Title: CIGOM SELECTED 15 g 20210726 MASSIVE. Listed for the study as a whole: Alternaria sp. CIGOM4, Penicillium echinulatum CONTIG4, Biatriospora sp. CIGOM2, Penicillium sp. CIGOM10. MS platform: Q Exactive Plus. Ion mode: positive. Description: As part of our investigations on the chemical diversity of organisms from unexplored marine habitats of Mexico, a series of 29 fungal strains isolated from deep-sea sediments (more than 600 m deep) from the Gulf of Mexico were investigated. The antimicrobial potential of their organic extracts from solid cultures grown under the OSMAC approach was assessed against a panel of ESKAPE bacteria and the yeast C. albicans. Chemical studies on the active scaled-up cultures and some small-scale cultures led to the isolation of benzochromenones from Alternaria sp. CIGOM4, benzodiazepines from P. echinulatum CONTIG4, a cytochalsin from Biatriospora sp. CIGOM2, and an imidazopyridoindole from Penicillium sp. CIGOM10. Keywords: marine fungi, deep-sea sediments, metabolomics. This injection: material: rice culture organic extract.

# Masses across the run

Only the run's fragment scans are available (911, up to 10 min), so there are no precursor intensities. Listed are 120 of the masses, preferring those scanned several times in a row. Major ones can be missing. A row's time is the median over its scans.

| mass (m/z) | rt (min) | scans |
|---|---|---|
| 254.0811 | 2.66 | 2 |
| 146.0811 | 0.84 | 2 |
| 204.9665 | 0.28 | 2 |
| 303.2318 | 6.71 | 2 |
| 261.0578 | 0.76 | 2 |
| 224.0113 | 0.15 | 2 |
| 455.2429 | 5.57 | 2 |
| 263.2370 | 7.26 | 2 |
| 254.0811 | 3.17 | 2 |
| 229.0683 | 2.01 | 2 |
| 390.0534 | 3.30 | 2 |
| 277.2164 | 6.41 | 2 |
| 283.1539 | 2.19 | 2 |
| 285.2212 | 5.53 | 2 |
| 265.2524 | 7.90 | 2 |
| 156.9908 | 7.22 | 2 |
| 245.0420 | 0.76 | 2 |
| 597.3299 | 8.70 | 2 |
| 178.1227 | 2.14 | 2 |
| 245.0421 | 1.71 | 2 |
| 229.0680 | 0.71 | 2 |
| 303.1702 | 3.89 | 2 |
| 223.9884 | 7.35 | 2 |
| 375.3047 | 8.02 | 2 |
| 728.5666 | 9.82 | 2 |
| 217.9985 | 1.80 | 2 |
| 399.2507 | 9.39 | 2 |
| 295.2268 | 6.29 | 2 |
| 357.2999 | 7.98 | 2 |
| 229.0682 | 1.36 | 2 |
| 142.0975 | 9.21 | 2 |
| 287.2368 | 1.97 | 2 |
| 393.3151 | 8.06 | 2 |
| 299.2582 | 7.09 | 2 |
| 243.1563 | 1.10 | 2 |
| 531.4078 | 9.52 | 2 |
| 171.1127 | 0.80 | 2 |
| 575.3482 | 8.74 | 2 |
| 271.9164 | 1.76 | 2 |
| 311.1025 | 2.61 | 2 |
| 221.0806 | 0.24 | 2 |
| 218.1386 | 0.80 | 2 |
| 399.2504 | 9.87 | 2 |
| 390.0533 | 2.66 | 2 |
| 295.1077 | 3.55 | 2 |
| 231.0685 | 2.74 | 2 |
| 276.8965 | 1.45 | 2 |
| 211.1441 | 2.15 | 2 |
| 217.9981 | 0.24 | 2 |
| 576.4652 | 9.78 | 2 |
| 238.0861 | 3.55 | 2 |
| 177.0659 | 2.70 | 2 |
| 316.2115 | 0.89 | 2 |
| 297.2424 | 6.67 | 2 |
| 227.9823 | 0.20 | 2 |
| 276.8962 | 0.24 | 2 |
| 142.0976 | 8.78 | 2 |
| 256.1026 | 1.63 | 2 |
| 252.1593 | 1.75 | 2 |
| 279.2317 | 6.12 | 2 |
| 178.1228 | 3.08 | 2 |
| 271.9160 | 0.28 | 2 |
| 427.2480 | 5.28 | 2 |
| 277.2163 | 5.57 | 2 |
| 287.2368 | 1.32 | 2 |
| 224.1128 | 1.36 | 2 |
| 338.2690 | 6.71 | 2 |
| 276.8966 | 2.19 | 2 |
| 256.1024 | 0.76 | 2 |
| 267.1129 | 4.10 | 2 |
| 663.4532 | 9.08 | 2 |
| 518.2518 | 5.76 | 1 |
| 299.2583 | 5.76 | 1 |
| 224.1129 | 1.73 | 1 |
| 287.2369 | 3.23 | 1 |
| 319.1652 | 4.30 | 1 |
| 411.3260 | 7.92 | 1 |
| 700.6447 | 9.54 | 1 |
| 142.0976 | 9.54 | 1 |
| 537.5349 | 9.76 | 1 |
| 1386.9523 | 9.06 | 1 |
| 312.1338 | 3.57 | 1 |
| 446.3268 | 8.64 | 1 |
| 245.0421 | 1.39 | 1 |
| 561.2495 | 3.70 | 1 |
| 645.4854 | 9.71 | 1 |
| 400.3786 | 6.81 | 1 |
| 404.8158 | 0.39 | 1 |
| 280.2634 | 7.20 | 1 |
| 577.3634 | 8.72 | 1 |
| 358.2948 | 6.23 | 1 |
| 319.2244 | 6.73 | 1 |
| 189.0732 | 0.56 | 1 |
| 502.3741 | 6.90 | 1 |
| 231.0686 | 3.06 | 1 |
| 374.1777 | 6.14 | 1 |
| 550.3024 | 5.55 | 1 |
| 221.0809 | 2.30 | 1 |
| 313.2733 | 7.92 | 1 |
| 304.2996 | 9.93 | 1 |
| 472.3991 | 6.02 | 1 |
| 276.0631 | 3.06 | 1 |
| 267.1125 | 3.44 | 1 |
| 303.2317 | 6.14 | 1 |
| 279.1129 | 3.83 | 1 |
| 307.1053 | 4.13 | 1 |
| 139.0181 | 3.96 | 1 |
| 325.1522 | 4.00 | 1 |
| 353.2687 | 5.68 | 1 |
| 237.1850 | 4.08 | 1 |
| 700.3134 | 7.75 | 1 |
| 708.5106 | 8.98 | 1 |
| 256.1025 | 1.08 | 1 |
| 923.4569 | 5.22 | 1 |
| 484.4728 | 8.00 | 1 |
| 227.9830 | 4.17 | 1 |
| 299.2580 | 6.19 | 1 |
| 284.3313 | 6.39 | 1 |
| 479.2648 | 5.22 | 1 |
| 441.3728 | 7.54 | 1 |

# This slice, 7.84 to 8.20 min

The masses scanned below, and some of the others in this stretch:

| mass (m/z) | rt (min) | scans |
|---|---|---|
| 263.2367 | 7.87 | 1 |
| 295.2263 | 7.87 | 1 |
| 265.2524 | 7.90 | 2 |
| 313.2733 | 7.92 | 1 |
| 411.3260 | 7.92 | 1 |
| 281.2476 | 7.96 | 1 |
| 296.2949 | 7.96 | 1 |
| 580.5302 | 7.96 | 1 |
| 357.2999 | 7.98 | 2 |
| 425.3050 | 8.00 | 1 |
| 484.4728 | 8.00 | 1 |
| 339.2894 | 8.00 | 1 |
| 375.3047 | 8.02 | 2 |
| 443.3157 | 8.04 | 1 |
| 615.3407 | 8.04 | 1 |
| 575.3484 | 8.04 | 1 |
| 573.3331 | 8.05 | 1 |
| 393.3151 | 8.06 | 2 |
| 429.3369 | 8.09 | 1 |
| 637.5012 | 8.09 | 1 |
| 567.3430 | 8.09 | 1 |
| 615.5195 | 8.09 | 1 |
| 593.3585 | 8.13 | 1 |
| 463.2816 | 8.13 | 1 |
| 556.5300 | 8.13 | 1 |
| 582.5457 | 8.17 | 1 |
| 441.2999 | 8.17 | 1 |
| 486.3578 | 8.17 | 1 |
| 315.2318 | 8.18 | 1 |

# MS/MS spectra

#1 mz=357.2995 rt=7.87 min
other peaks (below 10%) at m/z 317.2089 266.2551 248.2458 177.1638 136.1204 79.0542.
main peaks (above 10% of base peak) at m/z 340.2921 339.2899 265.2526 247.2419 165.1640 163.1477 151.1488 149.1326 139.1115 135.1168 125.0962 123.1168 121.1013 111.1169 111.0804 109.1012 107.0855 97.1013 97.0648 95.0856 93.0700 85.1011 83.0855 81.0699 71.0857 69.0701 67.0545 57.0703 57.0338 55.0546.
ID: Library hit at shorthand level: MG 18:1 | C21H40O4 | [M+H]+. The chain is known only by its carbons and double bonds. Compound class: monoacylglycerol.
Assigned peaks: 55.0546 C4H7+; 57.0338 C3H5O+; 57.0703 C4H9+; 67.0545 C5H7+; 69.0701 C5H9+; 71.0857 C5H11+; 79.0542 C6H7+; 81.0699 C6H9+; 83.0855 C6H11+; 85.1011 C6H13+; 93.0700 C7H9+; 95.0856 C7H11+; 97.0648 C6H9O+; 97.1013 C7H13+; 107.0855 C8H11+; 109.1012 C8H13+; 111.0804 C7H11O+; 111.1169 C8H15+; 121.1013 C9H13+; 123.1168 C9H15+; 125.0962 C8H13O+; 135.1168 C10H15+; 139.1115 C9H15O+; 149.1326 C11H17+; 151.1488 C11H19+; 163.1477 C12H19+; 165.1640 C12H21+; 177.1638 C13H21+; 247.2419 C18H31+; 265.2526 C18H33O+; 339.2899 C21H39O3+

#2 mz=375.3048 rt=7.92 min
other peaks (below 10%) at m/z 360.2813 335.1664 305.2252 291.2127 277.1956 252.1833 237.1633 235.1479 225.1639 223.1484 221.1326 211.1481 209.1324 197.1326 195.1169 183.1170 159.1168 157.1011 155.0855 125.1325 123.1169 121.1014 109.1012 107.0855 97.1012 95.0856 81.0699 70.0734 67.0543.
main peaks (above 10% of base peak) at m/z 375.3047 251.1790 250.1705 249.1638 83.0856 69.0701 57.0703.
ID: Ion formula C28H39+; adduct and structure open.
Assigned peaks: 57.0703 C4H9+; 69.0701 C5H9+; 81.0699 C6H9+; 83.0856 C6H11+; 95.0856 C7H11+; 109.1012 C8H13+; 125.1325 C9H17+; 157.1011 C12H13+; 195.1169 C15H15+; 197.1326 C15H17+; 209.1324 C16H17+; 211.1481 C16H19+; 221.1326 C17H17+; 223.1484 C17H19+; 225.1639 C17H21+; 235.1479 C18H19+; 249.1638 C19H21+; 251.1790 C19H23+; 277.1956 C21H25+; 375.3047 C28H39+ precursor

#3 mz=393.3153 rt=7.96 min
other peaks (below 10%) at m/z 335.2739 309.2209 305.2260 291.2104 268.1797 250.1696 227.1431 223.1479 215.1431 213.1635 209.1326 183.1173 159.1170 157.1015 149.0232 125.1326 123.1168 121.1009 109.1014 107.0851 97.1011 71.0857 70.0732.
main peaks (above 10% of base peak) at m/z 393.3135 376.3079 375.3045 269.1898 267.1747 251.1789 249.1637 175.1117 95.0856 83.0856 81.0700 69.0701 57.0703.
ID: Ion formula C28H41O+; adduct and structure open.
Assigned peaks: 57.0703 C4H9+; 69.0701 C5H9+; 71.0857 C5H11+; 81.0700 C6H9+; 83.0856 C6H11+; 95.0856 C7H11+; 97.1011 C7H13+; 107.0851 C8H11+; 109.1014 C8H13+; 121.1009 C9H13+; 123.1168 C9H15+; 125.1326 C9H17+; 157.1015 C12H13+; 159.1170 C12H15+; 175.1117 C12H15O+; 183.1173 C14H15+; 209.1326 C16H17+; 213.1635 C16H21+; 215.1431 C15H19O+; 223.1479 C17H19+; 227.1431 C16H19O+; 249.1637 C19H21+; 251.1789 C19H23+; 267.1747 C19H23O+; 269.1898 C19H25O+; 291.2104 C22H27+; 305.2260 C23H29+; 309.2209 C22H29O+; 335.2739 C25H35+; 375.3045 C28H39+; 393.3135 C28H41O+ precursor

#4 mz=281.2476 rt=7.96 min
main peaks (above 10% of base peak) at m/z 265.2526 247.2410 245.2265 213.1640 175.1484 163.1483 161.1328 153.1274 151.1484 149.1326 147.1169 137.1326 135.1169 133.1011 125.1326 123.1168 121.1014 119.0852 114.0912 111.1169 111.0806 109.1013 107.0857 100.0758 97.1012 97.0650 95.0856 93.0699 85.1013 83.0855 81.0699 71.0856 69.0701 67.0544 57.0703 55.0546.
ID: Ion formula C18H33O2+; adduct and structure open. Class: Fatty Acyls.
Assigned peaks: 55.0546 C4H7+; 57.0703 C4H9+; 67.0544 C5H7+; 69.0701 C5H9+; 71.0856 C5H11+; 81.0699 C6H9+; 83.0855 C6H11+; 85.1013 C6H13+; 93.0699 C7H9+; 95.0856 C7H11+; 97.0650 C6H9O+; 97.1012 C7H13+; 107.0857 C8H11+; 109.1013 C8H13+; 111.0806 C7H11O+; 111.1169 C8H15+; 119.0852 C9H11+; 121.1014 C9H13+; 123.1168 C9H15+; 125.1326 C9H17+; 133.1011 C10H13+; 135.1169 C10H15+; 137.1326 C10H17+; 147.1169 C11H15+; 149.1326 C11H17+; 151.1484 C11H19+; 153.1274 C10H17O+; 163.1483 C12H19+; 245.2265 C18H29+

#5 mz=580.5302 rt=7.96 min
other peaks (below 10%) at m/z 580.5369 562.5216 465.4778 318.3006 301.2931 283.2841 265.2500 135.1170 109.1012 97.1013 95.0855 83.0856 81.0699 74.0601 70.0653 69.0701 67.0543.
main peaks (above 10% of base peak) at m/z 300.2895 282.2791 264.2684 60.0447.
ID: Ion C36H70NO4+, likely [M+H]+ of C36H69NO4; structure open.
Assigned peaks: 60.0447 C2H6NO+; 74.0601 C3H8NO+; 81.0699 C6H9+; 83.0856 C6H11+; 95.0855 C7H11+; 264.2684 C18H34N+; 282.2791 C18H36NO+; 300.2895 C18H38NO2+; 318.3006 C18H40NO3+; 562.5216 C36H68NO3+; 580.5369 C36H70NO4+ precursor

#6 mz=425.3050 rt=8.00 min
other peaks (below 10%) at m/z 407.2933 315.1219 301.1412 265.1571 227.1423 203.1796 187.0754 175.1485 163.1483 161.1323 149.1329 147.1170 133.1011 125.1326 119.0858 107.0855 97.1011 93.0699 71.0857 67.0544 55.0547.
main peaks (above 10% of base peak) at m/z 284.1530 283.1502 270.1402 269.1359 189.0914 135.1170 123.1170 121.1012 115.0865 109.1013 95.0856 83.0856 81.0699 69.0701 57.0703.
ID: Tentative composition C28H41O3+.
Assigned peaks: 55.0547 C4H7+; 57.0703 C4H9+; 67.0544 C5H7+; 69.0701 C5H9+; 71.0857 C5H11+; 81.0699 C6H9+; 83.0856 C6H11+; 93.0699 C7H9+; 95.0856 C7H11+; 97.1011 C7H13+; 107.0855 C8H11+; 109.1013 C8H13+; 119.0858 C9H11+; 121.1012 C9H13+; 123.1170 C9H15+; 125.1326 C9H17+; 133.1011 C10H13+; 135.1170 C10H15+; 147.1170 C11H15+; 149.1329 C11H17+; 161.1323 C12H17+; 163.1483 C12H19+; 175.1485 C13H19+; 187.0754 C12H11O2+; 189.0914 C12H13O2+; 203.1796 C15H23+; 227.1423 C16H19O+; 407.2933 C28H39O2+

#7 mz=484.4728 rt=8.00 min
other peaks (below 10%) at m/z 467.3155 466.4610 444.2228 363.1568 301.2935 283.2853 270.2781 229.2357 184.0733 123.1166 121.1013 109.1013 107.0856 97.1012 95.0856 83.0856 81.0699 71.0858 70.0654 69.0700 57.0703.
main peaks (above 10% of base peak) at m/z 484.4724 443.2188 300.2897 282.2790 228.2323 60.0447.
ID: Lipid Cer 30:0;O2 (C30H61NO3, [M+H]+); chains and positions are not fixed.
Assigned peaks: 57.0703 C4H9+; 60.0447 C2H6NO+; 69.0700 C5H9+; 70.0654 C4H8N+; 81.0699 C6H9+; 83.0856 C6H11+; 95.0856 C7H11+; 97.1012 C7H13+; 123.1166 C9H15+; 228.2323 C14H30NO+; 282.2790 C18H36NO+; 300.2897 C18H38NO2+; 484.4724 C30H62NO3+ precursor

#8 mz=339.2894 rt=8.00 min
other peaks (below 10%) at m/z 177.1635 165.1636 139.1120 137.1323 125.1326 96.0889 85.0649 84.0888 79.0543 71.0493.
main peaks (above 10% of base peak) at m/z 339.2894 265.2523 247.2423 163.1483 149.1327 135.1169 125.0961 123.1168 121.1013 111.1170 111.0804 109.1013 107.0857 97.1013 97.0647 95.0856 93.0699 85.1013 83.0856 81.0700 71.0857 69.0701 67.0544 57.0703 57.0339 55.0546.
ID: Comes out with scan 1, and together they fit one molecule, C21H40O4, as [M+H]+ there and [M+H-H2O]+ here. That would make the ion C21H39O3+.
Assigned peaks: 55.0546 C4H7+; 57.0339 C3H5O+; 57.0703 C4H9+; 67.0544 C5H7+; 69.0701 C5H9+; 71.0493 C4H7O+; 71.0857 C5H11+; 79.0543 C6H7+; 81.0700 C6H9+; 83.0856 C6H11+; 85.0649 C5H9O+; 85.1013 C6H13+; 93.0699 C7H9+; 95.0856 C7H11+; 97.0647 C6H9O+; 97.1013 C7H13+; 107.0857 C8H11+; 109.1013 C8H13+; 111.0804 C7H11O+; 111.1170 C8H15+; 121.1013 C9H13+; 123.1168 C9H15+; 125.0961 C8H13O+; 125.1326 C9H17+; 135.1169 C10H15+; 137.1323 C10H17+; 139.1120 C9H15O+; 149.1327 C11H17+; 163.1483 C12H19+; 165.1636 C12H21+; 177.1635 C13H21+; 247.2423 C18H31+; 265.2523 C18H33O+; 339.2894 C21H39O3+ precursor

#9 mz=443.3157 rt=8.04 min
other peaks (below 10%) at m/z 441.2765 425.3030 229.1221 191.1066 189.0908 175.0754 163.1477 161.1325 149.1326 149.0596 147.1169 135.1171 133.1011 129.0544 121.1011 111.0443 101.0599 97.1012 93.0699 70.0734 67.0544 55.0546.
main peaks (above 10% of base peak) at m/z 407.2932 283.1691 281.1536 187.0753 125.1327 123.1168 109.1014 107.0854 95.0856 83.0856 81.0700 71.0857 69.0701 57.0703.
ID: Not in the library, but it fragments like Ergosterol peroxide (CC(C)C(C)C=CC(C)C1CCC2C1(C)CCC1C23C=CC2(CC(O)CCC12C)OO3) offset by +13.9793 = +O -H2. Ion C28H43O4+, neutral C28H42O4. Treat the relationship as a lead only.
Assigned peaks: 55.0546 C4H7+; 57.0703 C4H9+; 67.0544 C5H7+; 69.0701 C5H9+; 81.0700 C6H9+; 83.0856 C6H11+; 93.0699 C7H9+; 95.0856 C7H11+; 97.1012 C7H13+; 107.0854 C8H11+; 109.1014 C8H13+; 121.1011 C9H13+; 123.1168 C9H15+; 133.1011 C10H13+; 135.1171 C10H15+; 147.1169 C11H15+; 149.0596 C9H9O2+; 149.1326 C11H17+; 161.1325 C12H17+; 163.1477 C12H19+; 175.0754 C11H11O2+; 187.0753 C12H11O2+; 189.0908 C12H13O2+; 191.1066 C12H15O2+; 229.1221 C15H17O2+; 283.1691 C19H23O2+; 407.2932 C28H39O2+

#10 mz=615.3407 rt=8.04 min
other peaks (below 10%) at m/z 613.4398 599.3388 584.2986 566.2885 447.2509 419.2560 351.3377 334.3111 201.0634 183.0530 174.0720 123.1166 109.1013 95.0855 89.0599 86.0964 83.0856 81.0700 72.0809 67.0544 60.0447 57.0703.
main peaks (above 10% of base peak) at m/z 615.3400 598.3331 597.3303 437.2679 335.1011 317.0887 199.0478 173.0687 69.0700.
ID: Tentative composition C35H48N2NaO6+.
Assigned peaks: 57.0703 C4H9+; 60.0447 C2H6NO+; 69.0700 C5H9+; 72.0809 C4H10N+; 81.0700 C6H9+; 83.0856 C6H11+; 86.0964 C5H12N+; 95.0855 C7H11+; 109.1013 C8H13+; 123.1166 C9H15+; 173.0687 C8H10N2NaO+; 183.0530 C9H8N2NaO+; 199.0478 C9H8N2NaO2+; 201.0634 C9H10N2NaO2+; 317.0887 C17H14N2NaO3+; 335.1011 C17H16N2NaO4+; 447.2509 C27H36NaO4+; 584.2986 C34H43NNaO6+; 597.3303 C35H46N2NaO5+; 615.3400 C35H48N2NaO6+ precursor

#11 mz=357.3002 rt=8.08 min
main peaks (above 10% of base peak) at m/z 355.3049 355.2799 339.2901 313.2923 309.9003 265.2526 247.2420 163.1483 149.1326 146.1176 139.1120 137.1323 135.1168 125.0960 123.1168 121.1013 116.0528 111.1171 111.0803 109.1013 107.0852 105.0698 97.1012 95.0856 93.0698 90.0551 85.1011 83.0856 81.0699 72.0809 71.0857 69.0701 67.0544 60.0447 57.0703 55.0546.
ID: Lipid MG 18:1 (C21H40O4, [M+H]+); chains and positions are not fixed.
Assigned peaks: 55.0546 C4H7+; 57.0703 C4H9+; 67.0544 C5H7+; 69.0701 C5H9+; 71.0857 C5H11+; 81.0699 C6H9+; 83.0856 C6H11+; 85.1011 C6H13+; 93.0698 C7H9+; 95.0856 C7H11+; 97.1012 C7H13+; 105.0698 C8H9+; 107.0852 C8H11+; 109.1013 C8H13+; 111.0803 C7H11O+; 111.1171 C8H15+; 121.1013 C9H13+; 123.1168 C9H15+; 125.0960 C8H13O+; 135.1168 C10H15+; 137.1323 C10H17+; 139.1120 C9H15O+; 149.1326 C11H17+; 163.1483 C12H19+; 247.2420 C18H31+; 265.2526 C18H33O+; 339.2901 C21H39O3+

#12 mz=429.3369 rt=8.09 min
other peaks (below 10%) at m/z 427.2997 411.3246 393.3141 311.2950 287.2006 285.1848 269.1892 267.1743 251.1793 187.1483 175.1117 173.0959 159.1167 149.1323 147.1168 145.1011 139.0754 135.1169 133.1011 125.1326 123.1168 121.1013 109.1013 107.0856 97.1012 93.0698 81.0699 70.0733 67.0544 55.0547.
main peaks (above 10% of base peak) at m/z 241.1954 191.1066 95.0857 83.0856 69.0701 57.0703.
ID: Formula C28H44O3, ion [M+H]+. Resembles Ergosterol peroxide (C1CC(O)CC23C=CC4(OO2)C2CCC(C(C)C=CC(C)C(C)C)C2(C)CCC4C13C) but not peak for peak; possibly an isomer. Compound class: Lipids and lipid-like molecules > Steroids and steroid derivatives.
Assigned peaks: 55.0547 C4H7+; 57.0703 C4H9+; 67.0544 C5H7+; 69.0701 C5H9+; 81.0699 C6H9+; 83.0856 C6H11+; 93.0698 C7H9+; 95.0857 C7H11+; 97.1012 C7H13+; 107.0856 C8H11+; 109.1013 C8H13+; 121.1013 C9H13+; 123.1168 C9H15+; 133.1011 C10H13+; 135.1169 C10H15+; 145.1011 C11H13+; 147.1168 C11H15+; 149.1323 C11H17+; 159.1167 C12H15+; 173.0959 C12H13O+; 175.1117 C12H15O+; 187.1483 C14H19+; 191.1066 C12H15O2+; 269.1892 C19H25O+; 311.2950 C20H39O2+; 393.3141 C28H41O+; 411.3246 C28H43O2+

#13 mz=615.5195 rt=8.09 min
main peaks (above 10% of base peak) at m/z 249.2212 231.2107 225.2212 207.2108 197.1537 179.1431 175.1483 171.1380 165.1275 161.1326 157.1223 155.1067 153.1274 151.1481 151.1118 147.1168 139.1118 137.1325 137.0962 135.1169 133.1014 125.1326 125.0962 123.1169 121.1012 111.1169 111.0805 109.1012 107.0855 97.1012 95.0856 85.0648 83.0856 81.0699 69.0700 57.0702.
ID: Candidate ion formulas, none certain: C36H71O7+ 0.89. Top candidate: [M+H]+ of C36H70O7. Assuming C36H71O7+: fragments: 249.2212 C17H29O+, 231.2107 C17H27+, 225.2212 C15H29O+, 207.2108 C15H27+, 197.1537 C12H21O2+, 179.1431 C12H19O+, 175.1483 C13H19+, 171.1380 C10H19O2+, 165.1275 C11H17O+, 161.1326 C12H17+, 157.1223 C9H17O2+, 155.1067 C9H15O2+, 153.1274 C10H17O+, 151.1481 C11H19+, 151.1118 C10H15O+, 147.1168 C11H15+, 139.1118 C9H15O+, 137.1325 C10H17+, 137.0962 C9H13O+, 135.1169 C10H15+, 133.1014 C10H13+, 125.1326 C9H17+, 125.0962 C8H13O+, 123.1169 C9H15+, 121.1012 C9H13+, 111.1169 C8H15+, 111.0805 C7H11O+, 109.1012 C8H13+, 107.0855 C8H11+, 97.1012 C7H13+, 95.0856 C7H11+, 85.0648 C5H9O+, 83.0856 C6H11+, 81.0699 C6H9+, 69.0700 C5H9+, 57.0702 C4H9+. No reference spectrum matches.

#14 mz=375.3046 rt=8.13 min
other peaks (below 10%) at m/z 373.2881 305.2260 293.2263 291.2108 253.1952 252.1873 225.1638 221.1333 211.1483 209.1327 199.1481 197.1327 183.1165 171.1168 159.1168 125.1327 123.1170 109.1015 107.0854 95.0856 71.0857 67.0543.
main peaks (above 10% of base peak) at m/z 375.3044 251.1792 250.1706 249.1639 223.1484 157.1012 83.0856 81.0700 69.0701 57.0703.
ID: Ion formula C28H39+; adduct and structure open.
Assigned peaks: 57.0703 C4H9+; 69.0701 C5H9+; 71.0857 C5H11+; 81.0700 C6H9+; 83.0856 C6H11+; 95.0856 C7H11+; 107.0854 C8H11+; 109.1015 C8H13+; 123.1170 C9H15+; 125.1327 C9H17+; 157.1012 C12H13+; 159.1168 C12H15+; 183.1165 C14H15+; 197.1327 C15H17+; 209.1327 C16H17+; 211.1483 C16H19+; 221.1333 C17H17+; 223.1484 C17H19+; 249.1639 C19H21+; 251.1792 C19H23+; 253.1952 C19H25+; 291.2108 C22H27+; 293.2263 C22H29+; 305.2260 C23H29+; 375.3044 C28H39+ precursor

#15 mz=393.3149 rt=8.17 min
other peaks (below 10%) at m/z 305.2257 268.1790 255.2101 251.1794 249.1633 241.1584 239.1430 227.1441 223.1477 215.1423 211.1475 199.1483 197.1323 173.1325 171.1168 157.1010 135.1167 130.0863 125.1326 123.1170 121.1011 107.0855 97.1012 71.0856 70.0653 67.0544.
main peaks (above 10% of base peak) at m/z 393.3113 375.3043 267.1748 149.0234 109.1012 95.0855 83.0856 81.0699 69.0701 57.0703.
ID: Comes out with scan 12, and the two masses fit one molecule, C28H44O3, as [M+H]+ there and [M+H-2H2O]+ here. The ion is then C28H41O+.
Assigned peaks: 57.0703 C4H9+; 67.0544 C5H7+; 69.0701 C5H9+; 71.0856 C5H11+; 81.0699 C6H9+; 83.0856 C6H11+; 95.0855 C7H11+; 97.1012 C7H13+; 107.0855 C8H11+; 109.1012 C8H13+; 121.1011 C9H13+; 123.1170 C9H15+; 125.1326 C9H17+; 135.1167 C10H15+; 157.1010 C12H13+; 171.1168 C13H15+; 173.1325 C13H17+; 197.1323 C15H17+; 199.1483 C15H19+; 211.1475 C16H19+; 215.1423 C15H19O+; 223.1477 C17H19+; 227.1441 C16H19O+; 239.1430 C17H19O+; 241.1584 C17H21O+; 249.1633 C19H21+; 251.1794 C19H23+; 255.2101 C19H27+; 267.1748 C19H23O+; 305.2257 C23H29+; 375.3043 C28H39+; 393.3113 C28H41O+ precursor

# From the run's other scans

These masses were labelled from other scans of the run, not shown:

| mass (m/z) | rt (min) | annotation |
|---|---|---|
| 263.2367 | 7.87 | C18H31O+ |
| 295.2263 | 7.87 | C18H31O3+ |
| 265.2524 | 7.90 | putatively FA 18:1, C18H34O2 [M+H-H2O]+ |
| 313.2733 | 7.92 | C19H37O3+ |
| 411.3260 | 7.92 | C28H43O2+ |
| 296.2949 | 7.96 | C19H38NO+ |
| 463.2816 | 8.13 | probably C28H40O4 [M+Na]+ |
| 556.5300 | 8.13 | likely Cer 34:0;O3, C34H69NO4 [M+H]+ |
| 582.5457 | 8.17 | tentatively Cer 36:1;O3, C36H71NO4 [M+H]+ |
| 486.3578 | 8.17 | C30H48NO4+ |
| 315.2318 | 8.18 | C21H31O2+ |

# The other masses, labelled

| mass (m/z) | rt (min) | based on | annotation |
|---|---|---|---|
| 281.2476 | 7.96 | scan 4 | C18H33O2+ |
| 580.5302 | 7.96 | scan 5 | probably C36H69NO4 [M+H]+ |
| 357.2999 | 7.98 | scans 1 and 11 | putatively MG 18:1, C21H40O4 [M+H]+ |
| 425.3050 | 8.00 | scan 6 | tentatively C28H41O3+ |
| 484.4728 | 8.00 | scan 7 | Cer 30:0;O2, C30H61NO3 [M+H]+ |
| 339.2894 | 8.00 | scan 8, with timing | probably [M+H-H2O]+ of the molecule that gives 357.2999 (putatively MG 18:1) |
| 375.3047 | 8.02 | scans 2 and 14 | C28H39+ |
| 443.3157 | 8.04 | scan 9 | C28H43O4+ |
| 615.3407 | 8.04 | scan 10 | tentatively C35H48N2NaO6+ |
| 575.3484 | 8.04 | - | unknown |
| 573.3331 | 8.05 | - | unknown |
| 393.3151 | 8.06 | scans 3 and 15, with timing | probably [M+H-2H2O]+ of the molecule that gives 429.3369 (tentatively Ergosterol peroxide or an isomer) |
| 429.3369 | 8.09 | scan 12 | tentatively Ergosterol peroxide or an isomer, C28H44O3 [M+H]+ |
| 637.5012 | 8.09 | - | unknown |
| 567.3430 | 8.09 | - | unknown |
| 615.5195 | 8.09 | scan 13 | unknown |
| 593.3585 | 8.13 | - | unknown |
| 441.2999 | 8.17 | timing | probably [M+H]+ of the molecule that gives 463.2816 (C28H40O4) |

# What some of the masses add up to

- At 7.98 min, 2 masses probably come from one molecule, putatively MG 18:1 (C21H40O4): 357.2999 [M+H]+ and 339.2894 [M+H-H2O]+.
- At 8.09 min, 2 masses probably come from one molecule, tentatively Ergosterol peroxide or an isomer (C28H44O3): 429.3369 [M+H]+ and 393.3151 [M+H-2H2O]+.
- At 8.13 min, 2 masses probably come from one molecule, C28H40O4: 463.2816 [M+Na]+ and 441.2999 [M+H]+.